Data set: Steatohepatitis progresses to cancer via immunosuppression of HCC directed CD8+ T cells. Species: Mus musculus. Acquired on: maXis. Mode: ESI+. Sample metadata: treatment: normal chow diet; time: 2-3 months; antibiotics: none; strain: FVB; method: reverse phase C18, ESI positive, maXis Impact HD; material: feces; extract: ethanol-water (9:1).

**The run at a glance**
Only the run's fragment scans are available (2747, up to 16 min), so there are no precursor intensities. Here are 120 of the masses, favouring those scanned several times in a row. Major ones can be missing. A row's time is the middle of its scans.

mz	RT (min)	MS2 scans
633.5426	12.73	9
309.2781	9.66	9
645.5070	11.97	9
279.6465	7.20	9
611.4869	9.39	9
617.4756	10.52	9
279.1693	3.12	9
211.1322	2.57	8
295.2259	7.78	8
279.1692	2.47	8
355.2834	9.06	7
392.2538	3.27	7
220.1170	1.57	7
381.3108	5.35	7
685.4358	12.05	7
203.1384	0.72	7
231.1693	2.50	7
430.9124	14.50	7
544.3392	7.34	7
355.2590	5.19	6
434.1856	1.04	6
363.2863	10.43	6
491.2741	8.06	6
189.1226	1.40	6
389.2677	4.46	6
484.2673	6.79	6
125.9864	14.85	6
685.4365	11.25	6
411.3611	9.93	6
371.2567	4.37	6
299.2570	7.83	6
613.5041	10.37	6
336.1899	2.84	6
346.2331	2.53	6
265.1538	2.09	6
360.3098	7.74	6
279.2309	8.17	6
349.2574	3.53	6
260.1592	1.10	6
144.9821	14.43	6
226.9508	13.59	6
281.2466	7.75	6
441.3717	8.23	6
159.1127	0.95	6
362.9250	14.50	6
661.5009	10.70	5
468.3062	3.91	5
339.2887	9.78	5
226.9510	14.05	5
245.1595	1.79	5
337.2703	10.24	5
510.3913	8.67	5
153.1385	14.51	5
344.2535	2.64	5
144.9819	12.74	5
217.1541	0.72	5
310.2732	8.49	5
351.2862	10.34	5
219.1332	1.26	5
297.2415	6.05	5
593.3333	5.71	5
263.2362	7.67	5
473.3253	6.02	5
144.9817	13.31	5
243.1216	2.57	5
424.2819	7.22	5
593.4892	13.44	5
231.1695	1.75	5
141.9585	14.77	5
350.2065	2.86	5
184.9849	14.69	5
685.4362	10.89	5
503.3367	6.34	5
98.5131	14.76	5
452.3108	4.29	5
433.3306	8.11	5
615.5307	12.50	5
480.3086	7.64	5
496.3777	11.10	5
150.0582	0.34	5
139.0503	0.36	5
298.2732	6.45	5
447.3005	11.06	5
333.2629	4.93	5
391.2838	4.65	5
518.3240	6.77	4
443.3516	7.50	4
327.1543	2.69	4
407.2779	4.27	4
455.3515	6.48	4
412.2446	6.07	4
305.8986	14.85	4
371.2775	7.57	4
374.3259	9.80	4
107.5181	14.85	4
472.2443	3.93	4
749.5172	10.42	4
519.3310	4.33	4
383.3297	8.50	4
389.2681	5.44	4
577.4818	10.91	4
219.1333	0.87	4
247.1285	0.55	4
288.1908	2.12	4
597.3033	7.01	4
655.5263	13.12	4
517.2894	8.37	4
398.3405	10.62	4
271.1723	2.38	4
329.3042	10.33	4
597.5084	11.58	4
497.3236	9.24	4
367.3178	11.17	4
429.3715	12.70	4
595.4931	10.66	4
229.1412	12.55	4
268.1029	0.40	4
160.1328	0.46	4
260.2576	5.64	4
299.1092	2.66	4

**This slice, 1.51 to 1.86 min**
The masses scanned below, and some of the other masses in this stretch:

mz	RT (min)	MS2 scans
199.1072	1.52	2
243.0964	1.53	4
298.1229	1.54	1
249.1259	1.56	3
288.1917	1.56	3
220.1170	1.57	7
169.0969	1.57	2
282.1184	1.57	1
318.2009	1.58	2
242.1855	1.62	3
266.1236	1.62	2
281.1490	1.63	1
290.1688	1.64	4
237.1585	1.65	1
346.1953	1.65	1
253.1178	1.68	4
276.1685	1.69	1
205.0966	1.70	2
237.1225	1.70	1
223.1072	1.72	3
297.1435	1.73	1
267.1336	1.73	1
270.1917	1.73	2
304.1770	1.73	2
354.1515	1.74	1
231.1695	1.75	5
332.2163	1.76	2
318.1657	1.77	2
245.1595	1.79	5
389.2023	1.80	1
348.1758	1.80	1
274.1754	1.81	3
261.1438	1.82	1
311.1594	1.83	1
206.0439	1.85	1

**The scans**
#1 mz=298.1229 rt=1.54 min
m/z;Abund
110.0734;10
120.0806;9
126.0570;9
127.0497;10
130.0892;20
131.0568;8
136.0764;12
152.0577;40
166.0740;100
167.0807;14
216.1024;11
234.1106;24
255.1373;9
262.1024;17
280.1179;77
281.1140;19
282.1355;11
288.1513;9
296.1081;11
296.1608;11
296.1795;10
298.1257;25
Losses from the precursor: 2 H2O to 262.1024. Small ions: 136.0764 C8H10NO+, 127.0497 C5H7N2O2+, 120.0806 C8H10N+. No confident formula. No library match.

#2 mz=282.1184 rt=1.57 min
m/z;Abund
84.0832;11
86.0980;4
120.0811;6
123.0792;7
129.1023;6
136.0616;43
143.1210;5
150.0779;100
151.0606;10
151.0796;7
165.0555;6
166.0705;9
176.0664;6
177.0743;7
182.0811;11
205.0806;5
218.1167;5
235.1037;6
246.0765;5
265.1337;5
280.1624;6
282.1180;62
Composition C11H16N5O4+; not identified further. Confidence 0.99. Likely class: Purine nucleosides.
Fragment ions: m/z 282.1180 C11H16N5O4+ precursor; m/z 182.0811 C9H12NO3+; m/z 176.0664 C5H10N3O4+; m/z 151.0606 C6H7N4O+; m/z 150.0779 C6H8N5+; m/z 136.0616 C5H6N5+; m/z 129.1023 C6H13N2O+; m/z 120.0811 C8H10N+

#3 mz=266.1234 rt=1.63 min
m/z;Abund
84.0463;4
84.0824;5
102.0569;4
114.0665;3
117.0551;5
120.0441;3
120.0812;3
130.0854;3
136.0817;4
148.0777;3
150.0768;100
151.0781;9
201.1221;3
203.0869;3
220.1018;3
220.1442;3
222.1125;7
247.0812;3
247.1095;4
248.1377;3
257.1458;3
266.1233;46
Likely formula C11H15N5O3 ([M+H]+, ion C11H16N5O3+). A better scan would help confirm this. Confidence 0.80.
Chance of each structure for C11H15N5O3 [M+H]+: N6-Methyl-deoxyadenosine, CNc1ncnc2c1ncn2C1CC(O)C(CO)O1 (0.28); 2-(hydroxymethyl)-5-(6-imino-3-methylpurin-9-yl)oxolan-3-ol, Cn1cnc(=N)c2ncn(C3CC(O)C(CO)O3)c21 (0.11); 2-(hydroxymethyl)-5-(6-imino-1-methylpurin-9-yl)oxolan-3-ol, Cn1cnc2c(ncn2C2CC(O)C(CO)O2)c1=N (0.08); something else (0.53)
Fragment ions: m/z 266.1233 C11H16N5O3+ precursor; m/z 150.0768 C6H8N5+; m/z 117.0551 C5H9O3+

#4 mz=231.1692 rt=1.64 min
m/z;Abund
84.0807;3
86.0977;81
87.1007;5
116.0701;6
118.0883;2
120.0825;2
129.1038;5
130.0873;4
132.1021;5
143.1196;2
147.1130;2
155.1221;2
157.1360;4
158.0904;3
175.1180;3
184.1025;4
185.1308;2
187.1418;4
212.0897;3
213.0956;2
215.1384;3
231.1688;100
Small ions: 132.1021 C6H14NO2+, 116.0701 C5H10NO2+. No confident formula. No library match.

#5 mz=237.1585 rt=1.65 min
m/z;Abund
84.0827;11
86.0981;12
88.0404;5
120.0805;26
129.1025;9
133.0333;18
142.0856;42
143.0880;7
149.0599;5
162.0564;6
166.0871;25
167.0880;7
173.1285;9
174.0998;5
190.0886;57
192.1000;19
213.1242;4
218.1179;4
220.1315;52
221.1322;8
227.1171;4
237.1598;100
Tentative composition C13H21N2O2+. A better scan would help confirm this.

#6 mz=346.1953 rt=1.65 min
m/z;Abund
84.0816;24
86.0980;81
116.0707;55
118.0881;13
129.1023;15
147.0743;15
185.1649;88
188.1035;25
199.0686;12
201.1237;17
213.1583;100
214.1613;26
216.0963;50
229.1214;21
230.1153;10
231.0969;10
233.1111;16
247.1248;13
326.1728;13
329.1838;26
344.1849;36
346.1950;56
Small ions: 129.1023 C6H13N2O+, 116.0707 C5H10NO2+, 84.0816 C5H10N+. Possible markers: 84.0816 (lysine or pipecolate immonium). No confident formula. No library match.

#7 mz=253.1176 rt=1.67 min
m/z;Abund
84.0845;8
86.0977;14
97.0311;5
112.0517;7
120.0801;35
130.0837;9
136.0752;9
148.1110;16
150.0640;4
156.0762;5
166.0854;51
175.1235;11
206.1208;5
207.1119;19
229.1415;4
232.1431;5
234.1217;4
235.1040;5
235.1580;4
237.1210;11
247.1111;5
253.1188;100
Likely formula C12H16N2O4 ([M+H]+, ion C12H17N2O4+). Confidence 0.79. Likely class: Carboxylic acids and derivatives.
Chance of each structure for C12H16N2O4 [M+H]+: Ser-phe, NC(CO)C(=O)NC(Cc1ccccc1)C(=O)O (0.20); something else (0.80)
Fragment ions: m/z 253.1188 C12H17N2O4+ precursor; m/z 207.1119 C11H15N2O2+ (loss of CH2O2); m/z 175.1235 C11H15N2+ (loss of CH2O4); m/z 166.0854 C9H12NO2+ (loss of C3H5NO2); m/z 136.0752 C8H10NO+; m/z 120.0801 C8H10N+

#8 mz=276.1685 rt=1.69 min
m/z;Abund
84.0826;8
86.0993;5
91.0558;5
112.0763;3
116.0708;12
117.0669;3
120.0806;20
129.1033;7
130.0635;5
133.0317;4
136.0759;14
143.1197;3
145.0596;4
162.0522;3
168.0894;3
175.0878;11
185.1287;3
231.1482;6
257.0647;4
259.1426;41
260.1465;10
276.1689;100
Losses from the precursor: NH3 to 259.1426, CH3NO to 231.1482. Small ions: 136.0759 C8H10NO+, 120.0806 C8H10N+, 116.0708 C5H10NO2+, 112.0763 C6H10NO+. Possible markers: 136.0759 (tyrosine immonium), 120.0806 (phenylalanine immonium). No confident formula. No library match.

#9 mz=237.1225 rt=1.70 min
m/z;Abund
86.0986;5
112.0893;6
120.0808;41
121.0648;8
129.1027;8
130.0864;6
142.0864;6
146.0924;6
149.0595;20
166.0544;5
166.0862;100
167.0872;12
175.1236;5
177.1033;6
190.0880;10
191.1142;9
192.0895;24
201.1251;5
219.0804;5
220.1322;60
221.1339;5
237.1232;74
Likely formula C12H16N2O3 ([M+H]+, ion C12H17N2O3+). Confidence 0.88. Likely class: Carboxylic acids and derivatives.
Chance of each structure for C12H16N2O3 [M+H]+: Ala-phe, CC(N)C(=O)NC(Cc1ccccc1)C(=O)O (0.11); beta-Ala-Phe, NCCC(=O)NC(Cc1ccccc1)C(=O)O (0.11); something else (0.78)
Fragment ions: m/z 237.1232 C12H17N2O3+ precursor; m/z 192.0895 C10H12N2O2+•; m/z 175.1236 C11H15N2+ (loss of CH2O3); m/z 166.0862 C9H12NO2+ (loss of C3H5NO); m/z 149.0595 C9H9O2+ (loss of C3H8N2O); m/z 142.0864 C7H12NO2+ (loss of C5H5NO); m/z 130.0864 C6H12NO2+; m/z 129.1027 C6H13N2O+; m/z 121.0648 C8H9O+; m/z 120.0808 C8H10N+

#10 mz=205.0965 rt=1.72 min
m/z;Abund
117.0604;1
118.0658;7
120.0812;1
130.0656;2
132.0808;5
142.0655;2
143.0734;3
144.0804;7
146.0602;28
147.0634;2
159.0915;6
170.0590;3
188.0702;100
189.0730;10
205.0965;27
[M+H]+ of Tryptophan (C11H12N2O2); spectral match. c1ccc2c(CC(N)C(=O)O)c[nH]c2c1 Could also be O=C(O)CNCc1c[nH]c2ccccc12. (Organoheterocyclic compounds > Indoles and derivatives).
Fragment ions: m/z 205.0965 C11H13N2O2+ precursor; m/z 188.0702 C11H10NO2+ (loss of NH3); m/z 170.0590 C11H8NO+ (loss of H2O + NH3); m/z 159.0915 C10H11N2+ (loss of CH2O2); m/z 146.0602 C9H8NO+ (loss of C2H5NO); m/z 144.0804 C10H10N+ (loss of CH3NO2); m/z 142.0655 C10H8N+ (loss of CH5NO2); m/z 132.0808 C9H10N+ (loss of C2H3NO2); m/z 130.0656 C9H8N+ (loss of C2H5NO2); m/z 118.0658 C8H8N+ (loss of C3H5NO2)

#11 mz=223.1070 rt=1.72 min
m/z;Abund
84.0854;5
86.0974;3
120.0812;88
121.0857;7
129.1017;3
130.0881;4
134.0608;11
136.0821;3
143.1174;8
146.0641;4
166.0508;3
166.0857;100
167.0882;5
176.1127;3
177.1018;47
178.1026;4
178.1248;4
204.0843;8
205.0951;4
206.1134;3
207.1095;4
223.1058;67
Tentative: Glycyl-L-phenylalanine (C11H14N2O3, [M+H]+), NCC(=O)NC(Cc1ccccc1)C(=O)O, or a close isomer. Compound class: Organic acids and derivatives > Carboxylic acids and derivatives.
Fragment ions: m/z 223.1058 C11H15N2O3+ precursor; m/z 177.1018 C10H13N2O+ (loss of CH2O2); m/z 166.0857 C9H12NO2+ (loss of C2H3NO); m/z 120.0812 C8H10N+

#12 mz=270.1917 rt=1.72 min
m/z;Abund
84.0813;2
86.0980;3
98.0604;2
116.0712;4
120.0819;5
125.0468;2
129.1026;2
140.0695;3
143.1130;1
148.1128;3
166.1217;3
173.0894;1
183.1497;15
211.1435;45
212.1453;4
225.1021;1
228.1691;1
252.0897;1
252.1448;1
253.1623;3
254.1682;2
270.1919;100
Likely formula C12H23N5O2 ([M+H]+, ion C12H24N5O2+). Confidence 0.90. Likely class: Carboxylic acids and derivatives.
Chance of each structure for C12H23N5O2 [M+H]+: cyclo(L-Leu-Arg), CC(C)CC1NC(=O)C(CCCNC(=N)N)NC1=O (0.44); CCC(C)C1NC(=O)C(CCCNC(=N)N)NC1=O (in silico) (0.07); something else (0.49)
Fragment ions: m/z 270.1919 C12H24N5O2+ precursor; m/z 211.1435 C11H19N2O2+ (loss of CH5N3); m/z 183.1497 C10H19N2O+ (loss of C2H5N3O); m/z 166.1217 C10H16NO+; m/z 148.1128 C10H14N+; m/z 129.1026 C6H13N2O+; m/z 116.0712 C5H10NO2+; m/z 98.0604 C5H8NO+; m/z 84.0813 C5H10N+

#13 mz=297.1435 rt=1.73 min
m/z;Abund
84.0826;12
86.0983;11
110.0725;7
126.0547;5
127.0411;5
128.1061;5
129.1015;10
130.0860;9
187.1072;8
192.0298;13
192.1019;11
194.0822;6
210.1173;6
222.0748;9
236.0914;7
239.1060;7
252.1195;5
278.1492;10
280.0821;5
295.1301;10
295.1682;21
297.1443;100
Composition C14H21N2O5+; not identified further. A better scan would help confirm this.

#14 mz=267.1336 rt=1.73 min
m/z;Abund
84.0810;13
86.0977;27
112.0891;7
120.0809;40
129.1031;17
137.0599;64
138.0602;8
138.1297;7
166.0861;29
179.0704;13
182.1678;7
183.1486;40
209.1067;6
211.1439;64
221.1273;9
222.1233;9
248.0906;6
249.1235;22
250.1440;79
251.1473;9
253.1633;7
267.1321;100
Composition C13H19N2O4+; not identified further. Confidence 0.98. Likely class: Carboxylic acids and derivatives. A better scan would help confirm this.
Fragment ions: m/z 267.1321 C13H19N2O4+ precursor; m/z 249.1235 C13H17N2O3+ (loss of H2O); m/z 221.1273 C12H17N2O2+ (loss of CH2O2); m/z 211.1439 C11H19N2O2+ (loss of C2O2); m/z 183.1486 C10H19N2O+ (loss of C3O3); m/z 179.0704 C10H11O3+ (loss of C3H8N2O); m/z 166.0861 C9H12NO2+; m/z 137.0599 C8H9O2+; m/z 129.1031 C6H13N2O+; m/z 120.0809 C8H10N+; m/z 84.0810 C5H10N+

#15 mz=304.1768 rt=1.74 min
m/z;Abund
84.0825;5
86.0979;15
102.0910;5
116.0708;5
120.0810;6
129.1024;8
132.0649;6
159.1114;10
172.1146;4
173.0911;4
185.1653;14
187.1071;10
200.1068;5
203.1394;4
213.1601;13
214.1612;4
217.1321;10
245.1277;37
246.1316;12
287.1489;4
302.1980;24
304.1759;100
Likely formula C15H21N5O2 ([M+H]+, ion C15H22N5O2+). Confidence 0.75.
Chance of each structure for C15H21N5O2 [M+H]+: N=C(N)NCCCC1NC(=O)C(Cc2ccccc2)NC1=O (0.43); something else (0.57)
Fragment ions: m/z 304.1759 C15H22N5O2+ precursor; m/z 287.1489 C15H19N4O2+ (loss of NH3); m/z 245.1277 C14H17N2O2+ (loss of CH5N3); m/z 217.1321 C11H15N5+•; m/z 200.1068 C13H14NO+; m/z 129.1024 C6H13N2O+; m/z 120.0810 C8H10N+; m/z 116.0708 C5H10NO2+; m/z 102.0910 C5H12NO+

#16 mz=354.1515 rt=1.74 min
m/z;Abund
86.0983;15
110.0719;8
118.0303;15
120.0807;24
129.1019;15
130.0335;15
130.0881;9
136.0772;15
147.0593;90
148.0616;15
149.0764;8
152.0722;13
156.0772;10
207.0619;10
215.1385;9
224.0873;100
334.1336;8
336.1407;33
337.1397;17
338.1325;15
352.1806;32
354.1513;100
Losses from the precursor: H2O to 336.1407. Small ions: 120.0807 C8H10N+. Possible markers: 120.0807 (phenylalanine immonium). No confident formula. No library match.

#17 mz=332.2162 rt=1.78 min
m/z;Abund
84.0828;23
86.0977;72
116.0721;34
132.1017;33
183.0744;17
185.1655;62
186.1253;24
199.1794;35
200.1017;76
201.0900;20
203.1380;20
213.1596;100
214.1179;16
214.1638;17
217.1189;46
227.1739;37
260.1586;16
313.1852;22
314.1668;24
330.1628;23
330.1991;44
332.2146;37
Tentative composition C15H30N3O5+. A better scan would help confirm this.

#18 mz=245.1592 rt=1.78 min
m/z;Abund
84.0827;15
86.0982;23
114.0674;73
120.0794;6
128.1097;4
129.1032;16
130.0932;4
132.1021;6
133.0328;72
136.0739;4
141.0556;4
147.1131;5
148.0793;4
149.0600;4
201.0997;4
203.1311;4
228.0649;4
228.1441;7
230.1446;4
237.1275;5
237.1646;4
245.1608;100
Tentative composition C10H21N4O3+. A better scan would help confirm this.

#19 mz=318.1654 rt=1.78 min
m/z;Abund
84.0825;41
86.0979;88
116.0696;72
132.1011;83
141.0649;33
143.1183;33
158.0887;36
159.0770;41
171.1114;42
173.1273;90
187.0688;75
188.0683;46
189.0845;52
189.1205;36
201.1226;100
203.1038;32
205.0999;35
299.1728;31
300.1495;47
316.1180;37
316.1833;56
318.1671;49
Tentative composition C13H24N3O6+.

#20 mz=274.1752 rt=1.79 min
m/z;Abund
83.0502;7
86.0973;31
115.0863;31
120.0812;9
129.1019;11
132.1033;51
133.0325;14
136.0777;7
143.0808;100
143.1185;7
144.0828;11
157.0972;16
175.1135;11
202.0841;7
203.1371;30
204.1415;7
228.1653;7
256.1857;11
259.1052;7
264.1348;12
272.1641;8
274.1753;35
Likely formula C12H23N3O4 ([M+H]+, ion C12H24N3O4+). A better scan would help confirm this. Confidence 0.89.
Chance of each structure for C12H23N3O4 [M+H]+: Ala-Ala-Leu, CC(C)CC(NC(=O)C(C)NC(=O)C(C)N)C(=O)O (0.31); Ala-Ala-Ile, CCC(C)C(NC(=O)C(C)NC(=O)C(C)N)C(=O)O (0.06); something else (0.63)
Fragment ions: m/z 274.1753 C12H24N3O4+ precursor; m/z 157.0972 C7H13N2O2+; m/z 143.1185 C7H15N2O+; m/z 143.0808 C6H11N2O2+; m/z 129.1019 C6H13N2O+; m/z 120.0812 C8H10N+; m/z 115.0863 C5H11N2O+; m/z 86.0973 C5H12N+

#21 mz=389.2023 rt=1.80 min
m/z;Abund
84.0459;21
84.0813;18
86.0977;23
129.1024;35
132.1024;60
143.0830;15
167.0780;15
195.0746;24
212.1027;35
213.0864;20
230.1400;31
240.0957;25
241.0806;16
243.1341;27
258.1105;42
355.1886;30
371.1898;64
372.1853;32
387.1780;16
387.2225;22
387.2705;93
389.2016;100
Tentative composition C16H29N4O7+.

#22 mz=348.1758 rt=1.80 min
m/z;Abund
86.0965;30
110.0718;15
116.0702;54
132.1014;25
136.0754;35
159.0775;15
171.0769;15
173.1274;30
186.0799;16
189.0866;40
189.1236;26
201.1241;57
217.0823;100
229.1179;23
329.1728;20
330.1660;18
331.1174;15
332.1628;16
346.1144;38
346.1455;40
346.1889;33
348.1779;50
Tentative composition C14H26N3O7+. Confidence 0.83.
Chance of each structure for C14H25N3O7 [M+H]+: Ser-Glu-Leu, CC(C)CC(NC(=O)C(CCC(=O)O)NC(=O)C(N)CO)C(=O)O (0.09); Thr-Asp-Ile, CCC(C)C(NC(=O)C(CC(=O)O)NC(=O)C(N)C(C)O)C(=O)O (0.08); Ser-Glu-Ile, CCC(C)C(NC(=O)C(CCC(=O)O)NC(=O)C(N)CO)C(=O)O (0.08); Glu-Ser-Ile, CCC(C)C(NC(=O)C(CO)NC(=O)C(N)CCC(=O)O)C(=O)O (0.07); something else (0.68)
Fragment ions: m/z 348.1779 C14H26N3O7+ precursor; m/z 330.1660 C14H24N3O6+ (loss of H2O); m/z 229.1179 C10H17N2O4+; m/z 217.0823 C8H13N2O5+; m/z 201.1241 C9H17N2O3+; m/z 189.1236 C8H17N2O3+; m/z 189.0866 C7H13N2O4+; m/z 173.1274 C8H17N2O2+; m/z 171.0769 C7H11N2O3+; m/z 136.0754 C8H10NO+; m/z 132.1014 C6H14NO2+; m/z 116.0702 C5H10NO2+; m/z 110.0718 C5H8N3+; m/z 86.0965 C5H12N+

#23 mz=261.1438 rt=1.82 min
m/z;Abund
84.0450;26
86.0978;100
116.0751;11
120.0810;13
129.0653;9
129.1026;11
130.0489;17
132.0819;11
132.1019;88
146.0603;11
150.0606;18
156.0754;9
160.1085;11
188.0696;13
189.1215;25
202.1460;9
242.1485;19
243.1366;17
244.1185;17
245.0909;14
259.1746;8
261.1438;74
Composition C11H21N2O5+; not identified further.

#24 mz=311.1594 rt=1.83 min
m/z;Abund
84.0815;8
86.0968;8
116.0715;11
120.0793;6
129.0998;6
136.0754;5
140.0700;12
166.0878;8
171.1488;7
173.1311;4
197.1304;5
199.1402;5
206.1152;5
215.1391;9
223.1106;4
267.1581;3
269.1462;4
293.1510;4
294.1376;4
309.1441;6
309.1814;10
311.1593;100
Tentative composition C15H23N2O5+. Confidence 0.57.
Fragment ions: m/z 311.1593 C15H23N2O5+ precursor; m/z 293.1510 C15H21N2O4+ (loss of H2O); m/z 215.1391 C10H19N2O3+ (loss of C5H4O2); m/z 171.1488 C9H19N2O+; m/z 140.0700 C7H10NO2+; m/z 136.0754 C8H10NO+; m/z 116.0715 C5H10NO2+; m/z 86.0968 C5H12N+; m/z 84.0815 C5H10N+

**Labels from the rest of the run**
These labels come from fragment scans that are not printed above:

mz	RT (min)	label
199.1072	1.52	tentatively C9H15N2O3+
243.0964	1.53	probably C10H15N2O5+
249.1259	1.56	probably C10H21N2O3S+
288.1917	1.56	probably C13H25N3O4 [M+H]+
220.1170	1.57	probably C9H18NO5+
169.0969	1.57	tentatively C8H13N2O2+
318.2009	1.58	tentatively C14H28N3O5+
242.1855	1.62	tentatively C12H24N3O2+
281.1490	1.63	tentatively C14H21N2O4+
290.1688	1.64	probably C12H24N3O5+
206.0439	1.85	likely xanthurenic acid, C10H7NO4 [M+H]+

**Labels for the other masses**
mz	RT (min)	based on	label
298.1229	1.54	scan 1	unlabelled
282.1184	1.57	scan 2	C11H16N5O4+
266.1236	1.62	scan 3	probably C11H15N5O3 [M+H]+
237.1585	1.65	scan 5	tentatively C13H21N2O2+
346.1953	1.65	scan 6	unlabelled
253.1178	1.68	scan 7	probably C12H16N2O4 [M+H]+
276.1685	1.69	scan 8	unlabelled
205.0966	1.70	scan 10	putatively Tryptophan or an isomer, C11H12N2O2 [M+H]+
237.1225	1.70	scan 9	probably C12H16N2O3 [M+H]+
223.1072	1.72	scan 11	tentatively Glycyl-L-phenylalanine or an isomer, C11H14N2O3 [M+H]+
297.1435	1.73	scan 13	probably C14H21N2O5+
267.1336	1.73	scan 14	probably C13H19N2O4+
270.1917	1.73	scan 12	probably C12H23N5O2 [M+H]+
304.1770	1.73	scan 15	probably C15H21N5O2 [M+H]+
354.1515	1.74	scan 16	unlabelled
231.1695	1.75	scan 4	unlabelled
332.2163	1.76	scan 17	tentatively C15H30N3O5+
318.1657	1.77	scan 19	tentatively C13H24N3O6+
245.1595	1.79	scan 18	tentatively C10H21N4O3+
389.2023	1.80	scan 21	tentatively C16H29N4O7+
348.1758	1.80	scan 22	tentatively C14H26N3O7+
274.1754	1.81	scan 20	probably C12H23N3O4 [M+H]+
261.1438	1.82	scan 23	probably C11H21N2O5+
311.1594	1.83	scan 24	tentatively C15H23N2O5+